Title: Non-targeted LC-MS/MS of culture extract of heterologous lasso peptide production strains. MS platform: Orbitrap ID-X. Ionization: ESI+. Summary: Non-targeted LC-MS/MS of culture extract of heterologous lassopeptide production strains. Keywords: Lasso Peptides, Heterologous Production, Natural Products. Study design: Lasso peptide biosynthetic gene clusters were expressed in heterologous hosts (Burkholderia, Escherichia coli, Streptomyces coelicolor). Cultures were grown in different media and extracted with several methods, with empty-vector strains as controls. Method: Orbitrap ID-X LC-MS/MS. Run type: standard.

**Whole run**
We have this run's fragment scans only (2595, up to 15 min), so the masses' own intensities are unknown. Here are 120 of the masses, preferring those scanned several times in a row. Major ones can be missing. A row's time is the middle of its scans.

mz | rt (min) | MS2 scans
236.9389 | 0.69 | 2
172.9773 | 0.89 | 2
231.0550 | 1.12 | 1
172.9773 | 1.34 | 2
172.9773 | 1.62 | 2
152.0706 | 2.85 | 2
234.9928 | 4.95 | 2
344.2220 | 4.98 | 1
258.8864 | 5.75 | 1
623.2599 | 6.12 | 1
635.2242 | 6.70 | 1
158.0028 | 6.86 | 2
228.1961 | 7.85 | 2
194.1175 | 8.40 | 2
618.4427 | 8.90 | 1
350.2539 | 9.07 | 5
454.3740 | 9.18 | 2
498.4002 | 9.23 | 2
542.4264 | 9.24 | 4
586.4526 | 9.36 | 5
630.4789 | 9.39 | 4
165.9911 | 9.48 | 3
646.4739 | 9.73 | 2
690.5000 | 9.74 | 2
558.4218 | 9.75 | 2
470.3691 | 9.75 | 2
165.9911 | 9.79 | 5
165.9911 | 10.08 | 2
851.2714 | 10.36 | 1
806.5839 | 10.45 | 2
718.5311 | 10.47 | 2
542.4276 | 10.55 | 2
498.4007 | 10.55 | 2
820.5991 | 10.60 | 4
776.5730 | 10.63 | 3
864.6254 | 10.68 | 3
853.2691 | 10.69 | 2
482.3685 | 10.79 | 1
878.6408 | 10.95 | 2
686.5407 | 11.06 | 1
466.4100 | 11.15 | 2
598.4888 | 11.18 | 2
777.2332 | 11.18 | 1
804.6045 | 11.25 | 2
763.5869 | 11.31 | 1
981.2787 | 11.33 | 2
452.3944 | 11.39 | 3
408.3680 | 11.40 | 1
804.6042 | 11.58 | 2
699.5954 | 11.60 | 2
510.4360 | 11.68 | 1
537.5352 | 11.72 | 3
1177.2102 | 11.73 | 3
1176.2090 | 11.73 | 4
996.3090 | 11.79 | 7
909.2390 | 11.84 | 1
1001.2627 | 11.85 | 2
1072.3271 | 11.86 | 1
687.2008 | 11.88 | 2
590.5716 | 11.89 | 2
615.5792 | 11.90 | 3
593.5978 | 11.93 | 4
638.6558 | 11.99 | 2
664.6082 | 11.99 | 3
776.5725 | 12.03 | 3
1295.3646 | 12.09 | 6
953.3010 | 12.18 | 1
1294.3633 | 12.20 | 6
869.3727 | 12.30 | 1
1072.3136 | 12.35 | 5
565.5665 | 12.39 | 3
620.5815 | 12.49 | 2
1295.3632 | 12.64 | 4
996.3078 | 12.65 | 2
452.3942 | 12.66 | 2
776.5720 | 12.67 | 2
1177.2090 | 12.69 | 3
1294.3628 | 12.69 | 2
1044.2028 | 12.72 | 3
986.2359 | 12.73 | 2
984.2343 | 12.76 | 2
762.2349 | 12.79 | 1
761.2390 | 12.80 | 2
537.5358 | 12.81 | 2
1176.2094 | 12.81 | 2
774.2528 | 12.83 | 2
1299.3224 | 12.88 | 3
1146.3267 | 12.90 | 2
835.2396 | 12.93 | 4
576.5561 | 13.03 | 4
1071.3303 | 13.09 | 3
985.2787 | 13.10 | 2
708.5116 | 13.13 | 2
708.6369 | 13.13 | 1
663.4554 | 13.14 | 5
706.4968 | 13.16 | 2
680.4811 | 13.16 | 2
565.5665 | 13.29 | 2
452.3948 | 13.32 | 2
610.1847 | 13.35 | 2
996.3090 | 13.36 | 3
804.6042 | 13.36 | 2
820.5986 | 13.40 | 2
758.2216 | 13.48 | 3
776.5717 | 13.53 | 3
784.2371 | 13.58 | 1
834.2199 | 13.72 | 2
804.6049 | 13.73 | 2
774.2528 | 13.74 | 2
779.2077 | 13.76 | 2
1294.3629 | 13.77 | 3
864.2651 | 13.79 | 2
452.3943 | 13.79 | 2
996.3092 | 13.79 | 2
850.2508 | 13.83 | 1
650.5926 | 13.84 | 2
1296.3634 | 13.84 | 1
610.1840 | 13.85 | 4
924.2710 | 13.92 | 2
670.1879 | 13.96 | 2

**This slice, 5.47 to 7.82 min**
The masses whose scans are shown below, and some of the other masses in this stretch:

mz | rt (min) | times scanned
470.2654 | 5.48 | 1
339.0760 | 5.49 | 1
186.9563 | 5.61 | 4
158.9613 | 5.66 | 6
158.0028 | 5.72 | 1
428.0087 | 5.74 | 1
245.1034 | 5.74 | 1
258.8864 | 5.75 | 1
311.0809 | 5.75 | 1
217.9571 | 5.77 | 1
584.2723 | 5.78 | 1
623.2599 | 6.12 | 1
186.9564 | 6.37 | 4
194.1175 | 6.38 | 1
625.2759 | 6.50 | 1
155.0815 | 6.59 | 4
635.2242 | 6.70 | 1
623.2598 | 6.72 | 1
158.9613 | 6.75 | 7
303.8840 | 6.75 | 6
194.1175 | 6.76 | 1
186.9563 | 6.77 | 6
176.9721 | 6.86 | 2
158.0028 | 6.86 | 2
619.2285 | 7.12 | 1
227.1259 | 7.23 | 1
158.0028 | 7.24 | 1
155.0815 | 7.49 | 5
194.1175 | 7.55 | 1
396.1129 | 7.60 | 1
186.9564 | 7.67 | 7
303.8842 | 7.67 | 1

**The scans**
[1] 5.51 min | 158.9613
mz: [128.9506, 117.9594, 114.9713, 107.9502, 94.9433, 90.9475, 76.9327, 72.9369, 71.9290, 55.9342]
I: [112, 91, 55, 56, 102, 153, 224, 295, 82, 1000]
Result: Reads as salt cluster ion. Confidence 0.80.

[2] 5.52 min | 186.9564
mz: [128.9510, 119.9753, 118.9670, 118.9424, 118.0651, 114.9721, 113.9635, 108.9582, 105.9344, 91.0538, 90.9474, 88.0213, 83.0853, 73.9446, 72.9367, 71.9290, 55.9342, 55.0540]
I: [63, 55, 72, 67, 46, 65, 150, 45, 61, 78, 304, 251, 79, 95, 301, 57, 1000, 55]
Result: Reads as inorganic or metal-containing ion. Confidence 0.80.

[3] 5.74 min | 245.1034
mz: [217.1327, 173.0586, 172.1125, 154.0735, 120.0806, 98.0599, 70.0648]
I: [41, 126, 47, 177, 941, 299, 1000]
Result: Level 4: C12H13N4O2+.
Peak formulas, by exact mass:
m/z 154.0735 C7H10N2O2+•
m/z 120.0806 C8H10N+
m/z 98.0599 C5H8NO+
m/z 70.0648 C4H8N+

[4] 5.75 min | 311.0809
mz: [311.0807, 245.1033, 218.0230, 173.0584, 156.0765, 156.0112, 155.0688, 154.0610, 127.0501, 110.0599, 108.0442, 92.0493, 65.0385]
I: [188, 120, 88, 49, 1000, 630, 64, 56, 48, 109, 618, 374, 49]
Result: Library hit: Sulfadimethoxine; C12H14N4O4S; [M+H]+; COc1cc(NS(=O)(=O)c2ccc(N)cc2)nc(OC)n1. Could also be Sulfadoxine (COc1ncnc(NS(=O)(=O)c2ccc(N)cc2)c1OC). Belongs to Benzenoids > Benzene and substituted derivatives.
Peak formulas, by exact mass:
m/z 311.0807 precursor
m/z 245.1033 C12H13N4O2+ loss of H2O2S
m/z 218.0230 C6H8N3O4S+ loss of C6H7N
m/z 156.0765 C6H10N3O2+
m/z 156.0112 C6H6NO2S+
m/z 154.0610 C6H8N3O2+
m/z 127.0501 C5H7N2O2+
m/z 110.0599 C6H8NO+
m/z 108.0442 C6H6NO+
m/z 92.0493 C6H6N+
m/z 65.0385 C5H5+

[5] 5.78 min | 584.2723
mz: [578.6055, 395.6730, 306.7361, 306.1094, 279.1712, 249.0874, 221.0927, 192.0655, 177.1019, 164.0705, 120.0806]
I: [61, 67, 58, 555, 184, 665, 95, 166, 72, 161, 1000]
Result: Likely formula C29H37N5O8 ([M+H]+, ion C29H38N5O8+). Confidence 0.99. Class: Polypeptides.
Peak formulas, by exact mass:
m/z 249.0874 C12H13N2O4+
m/z 192.0655 C10H10NO3+
m/z 177.1019 C10H13N2O+
m/z 164.0705 C9H10NO2+
m/z 120.0806 C8H10N+
Ranked candidates for C29H37N5O8 [M+H]+:
0.10 CC(C)CC(NC(=O)C(Cc1ccccc1)NC(=O)CNC(=O)CNC(=O)C(Cc1ccc(O)cc1)NC=O)C(=O)O (in silico)
0.90 none of these

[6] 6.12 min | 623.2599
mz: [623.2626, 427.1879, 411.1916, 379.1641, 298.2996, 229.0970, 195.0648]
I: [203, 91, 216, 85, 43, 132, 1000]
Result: Likely formula C33H38N2O10 ([M+H]+, ion C33H39N2O10+). Confidence 0.97.
Peak formulas, by exact mass:
m/z 623.2626 precursor
m/z 411.1916 C23H27N2O5+
m/z 379.1641 C22H23N2O4+
m/z 229.0970 C13H13N2O2+
m/z 195.0648 C10H11O4+

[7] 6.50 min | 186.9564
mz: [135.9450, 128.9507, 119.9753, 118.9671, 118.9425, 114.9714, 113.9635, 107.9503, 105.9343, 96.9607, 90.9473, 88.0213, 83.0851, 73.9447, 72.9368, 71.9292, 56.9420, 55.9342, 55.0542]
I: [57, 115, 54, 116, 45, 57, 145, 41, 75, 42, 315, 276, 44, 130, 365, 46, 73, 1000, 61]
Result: Reads as inorganic or metal-containing ion. Confidence 0.80.

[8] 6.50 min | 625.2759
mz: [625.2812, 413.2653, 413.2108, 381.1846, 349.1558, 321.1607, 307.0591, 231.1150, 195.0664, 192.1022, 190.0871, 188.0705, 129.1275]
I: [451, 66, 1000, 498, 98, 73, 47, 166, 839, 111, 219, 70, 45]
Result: Likely formula C33H40N2O10 ([M+H]+, ion C33H41N2O10+). Confidence 0.98.
Peak formulas, by exact mass:
m/z 625.2812 precursor
m/z 307.0591 C18H11O5+
m/z 192.1022 C11H14NO2+
m/z 188.0705 C11H10NO2+
m/z 129.1275 C8H17O+
Ranked candidates for C33H40N2O10 [M+H]+:
0.13 COC(=O)C1C2CC3N(CCC34C(=O)Nc3cc(OC)ccc34)CC2CC(OC(=O)c2cc(OC)c(OC)c(OC)c2)C1OC (in silico)
0.03 COC(=O)C1C2CC3C4=Nc5cc(OC)c(O)cc5C4CCN3CC2CC(OC(=O)c2cc(OC)c(OC)c(OC)c2)C1OC (in silico)
0.84 none of these

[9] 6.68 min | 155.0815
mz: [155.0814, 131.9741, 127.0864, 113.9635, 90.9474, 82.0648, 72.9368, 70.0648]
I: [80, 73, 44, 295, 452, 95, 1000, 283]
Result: Best ion formula, uncertain: C7H11N2O2+. Some main peaks are unassigned, so the spectrum may be mixed.

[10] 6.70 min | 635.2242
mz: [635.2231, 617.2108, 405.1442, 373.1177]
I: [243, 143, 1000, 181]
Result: Candidate ion formulas, none certain: C33H35N2O11+ 0.48. Neutral losses: H2O to 617.2108.

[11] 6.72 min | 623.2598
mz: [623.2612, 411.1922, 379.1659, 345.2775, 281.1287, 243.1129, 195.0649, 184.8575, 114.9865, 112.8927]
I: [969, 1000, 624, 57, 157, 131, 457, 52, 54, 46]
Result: Likely formula C33H38N2O10 ([M+H]+, ion C33H39N2O10+).

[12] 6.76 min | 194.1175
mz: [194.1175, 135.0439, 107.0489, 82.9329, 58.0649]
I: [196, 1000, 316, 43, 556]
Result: Tentatively (4-carboxyphenyl)methyl-trimethylazanium, C[N+](C)(C)Cc1ccc(C(=O)O)cc1 or a related isomer (C11H16NO2, [M]+). Confidence 0.52.
Peak formulas, by exact mass:
m/z 194.1175 precursor
m/z 135.0439 C8H7O2+ loss of C3H9N
m/z 107.0489 C7H7O+ loss of C4H9NO
m/z 58.0649 C3H8N+
Ranked candidates for C11H16NO2 [M]+:
0.35 (4-carboxyphenyl)methyl-trimethylazanium, C[N+](C)(C)Cc1ccc(C(=O)O)cc1
0.06 (3-carboxyphenyl)methyl-trimethylazanium, C[N+](C)(C)Cc1cccc(C(=O)O)c1
0.59 none of these

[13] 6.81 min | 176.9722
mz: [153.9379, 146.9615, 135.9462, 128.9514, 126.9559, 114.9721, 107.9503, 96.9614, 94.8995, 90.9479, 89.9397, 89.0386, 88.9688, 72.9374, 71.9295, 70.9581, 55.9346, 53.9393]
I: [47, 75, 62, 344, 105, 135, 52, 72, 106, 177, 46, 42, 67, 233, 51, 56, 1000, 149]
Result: Reads as inorganic or metal-containing ion. Confidence 0.80.

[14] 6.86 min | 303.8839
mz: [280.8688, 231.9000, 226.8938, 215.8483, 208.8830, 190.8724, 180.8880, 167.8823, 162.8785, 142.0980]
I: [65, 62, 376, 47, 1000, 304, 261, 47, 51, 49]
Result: Reads as inorganic or metal-containing ion. Confidence 0.80.

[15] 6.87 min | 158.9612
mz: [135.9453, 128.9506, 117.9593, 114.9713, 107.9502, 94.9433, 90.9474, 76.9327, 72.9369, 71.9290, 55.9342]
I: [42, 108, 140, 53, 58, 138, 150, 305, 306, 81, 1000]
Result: Reads as inorganic or metal-containing ion. Confidence 0.80.

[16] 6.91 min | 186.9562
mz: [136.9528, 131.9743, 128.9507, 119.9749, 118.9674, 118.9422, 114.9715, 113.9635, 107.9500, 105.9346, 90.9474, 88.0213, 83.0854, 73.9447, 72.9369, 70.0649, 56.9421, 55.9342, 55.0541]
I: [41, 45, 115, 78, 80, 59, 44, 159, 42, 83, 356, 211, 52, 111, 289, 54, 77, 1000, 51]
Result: Reads as inorganic or metal-containing ion. Confidence 0.80.

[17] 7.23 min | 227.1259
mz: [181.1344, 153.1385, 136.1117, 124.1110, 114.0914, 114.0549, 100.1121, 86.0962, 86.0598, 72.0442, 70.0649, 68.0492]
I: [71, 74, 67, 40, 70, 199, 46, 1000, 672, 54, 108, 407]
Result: By mass alone: 153.1385 C9H17N2+, 136.1117 C9H14N+, 86.0962 C5H12N+, 70.0649 C4H8N+, 68.0492 C4H6N+. Often a marker: 86.0962 (leucine or isoleucine immonium); isomers are possible.

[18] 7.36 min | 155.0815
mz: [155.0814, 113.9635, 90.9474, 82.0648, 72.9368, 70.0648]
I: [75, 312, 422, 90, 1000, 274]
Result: Best ion formula, uncertain: C7H11N2O2+. Some main peaks are unassigned, so the spectrum may be mixed.

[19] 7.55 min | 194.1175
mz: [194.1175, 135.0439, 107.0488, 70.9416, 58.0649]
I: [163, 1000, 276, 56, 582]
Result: Tentatively (4-carboxyphenyl)methyl-trimethylazanium, C[N+](C)(C)Cc1ccc(C(=O)O)cc1 or a related isomer (C11H16NO2, [M]+). Confidence 0.52.
Peak formulas, by exact mass:
m/z 194.1175 precursor
m/z 135.0439 C8H7O2+ loss of C3H9N
m/z 107.0488 C7H7O+ loss of C4H9NO
m/z 58.0649 C3H8N+
Ranked candidates for C11H16NO2 [M]+:
0.35 (4-carboxyphenyl)methyl-trimethylazanium, C[N+](C)(C)Cc1ccc(C(=O)O)cc1
0.06 (3-carboxyphenyl)methyl-trimethylazanium, C[N+](C)(C)Cc1cccc(C(=O)O)c1
0.59 none of these

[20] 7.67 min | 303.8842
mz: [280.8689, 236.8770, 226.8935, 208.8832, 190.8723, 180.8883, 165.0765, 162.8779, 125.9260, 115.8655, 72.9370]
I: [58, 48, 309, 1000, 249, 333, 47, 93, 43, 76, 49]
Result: Reads as inorganic or metal-containing ion. Confidence 0.80.

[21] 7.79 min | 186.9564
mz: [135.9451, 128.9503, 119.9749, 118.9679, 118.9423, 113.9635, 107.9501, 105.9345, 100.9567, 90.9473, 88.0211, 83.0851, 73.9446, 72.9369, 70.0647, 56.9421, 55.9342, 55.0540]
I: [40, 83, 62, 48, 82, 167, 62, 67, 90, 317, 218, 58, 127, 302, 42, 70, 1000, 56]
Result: Reads as inorganic or metal-containing ion. Confidence 0.80.

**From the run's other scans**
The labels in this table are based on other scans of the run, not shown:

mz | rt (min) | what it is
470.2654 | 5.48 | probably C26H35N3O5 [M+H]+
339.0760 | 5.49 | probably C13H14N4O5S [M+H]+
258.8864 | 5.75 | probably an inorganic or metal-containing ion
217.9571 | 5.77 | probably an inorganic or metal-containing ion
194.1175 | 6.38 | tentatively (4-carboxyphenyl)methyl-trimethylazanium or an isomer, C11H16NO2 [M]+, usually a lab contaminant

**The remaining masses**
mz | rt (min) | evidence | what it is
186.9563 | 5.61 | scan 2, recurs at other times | probably an inorganic or metal-containing ion (perhaps background, or a peak's tail)
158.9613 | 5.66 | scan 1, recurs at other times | probably a salt cluster ion (perhaps background, or a peak's tail)
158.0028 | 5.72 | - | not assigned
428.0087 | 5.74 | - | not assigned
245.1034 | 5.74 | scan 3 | C12H13N4O2+
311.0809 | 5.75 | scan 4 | putatively Sulfadimethoxine or an isomer, C12H14N4O4S [M+H]+, often an added standard
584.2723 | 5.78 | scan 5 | probably C29H37N5O8 [M+H]+
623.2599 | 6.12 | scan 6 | probably C33H38N2O10 [M+H]+
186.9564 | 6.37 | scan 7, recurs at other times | probably an inorganic or metal-containing ion (perhaps background, or a peak's tail)
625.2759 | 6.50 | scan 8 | probably C33H40N2O10 [M+H]+
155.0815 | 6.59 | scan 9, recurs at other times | tentatively C7H11N2O2+ (the spectrum may be mixed) (perhaps background, or a peak's tail)
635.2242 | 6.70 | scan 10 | not assigned
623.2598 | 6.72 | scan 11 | probably C33H38N2O10 [M+H]+
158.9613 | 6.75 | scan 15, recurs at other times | probably an inorganic or metal-containing ion (perhaps background, or a peak's tail)
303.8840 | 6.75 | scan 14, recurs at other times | probably an inorganic or metal-containing ion (perhaps background, or a peak's tail)
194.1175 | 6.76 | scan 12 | tentatively (4-carboxyphenyl)methyl-trimethylazanium or an isomer, C11H16NO2 [M]+, usually a lab contaminant
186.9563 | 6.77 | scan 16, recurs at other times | probably an inorganic or metal-containing ion (perhaps background, or a peak's tail)
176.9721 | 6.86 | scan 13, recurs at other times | probably an inorganic or metal-containing ion (perhaps background, or a peak's tail)
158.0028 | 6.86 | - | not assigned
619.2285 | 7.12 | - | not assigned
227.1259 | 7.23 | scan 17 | not assigned
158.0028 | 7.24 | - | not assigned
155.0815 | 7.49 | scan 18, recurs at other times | tentatively C7H11N2O2+ (the spectrum may be mixed) (perhaps background, or a peak's tail)
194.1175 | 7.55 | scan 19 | tentatively (4-carboxyphenyl)methyl-trimethylazanium or an isomer, C11H16NO2 [M]+, usually a lab contaminant
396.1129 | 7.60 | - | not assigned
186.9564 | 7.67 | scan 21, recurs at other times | probably an inorganic or metal-containing ion (perhaps background, or a peak's tail)
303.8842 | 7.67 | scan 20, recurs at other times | probably an inorganic or metal-containing ion (perhaps background, or a peak's tail)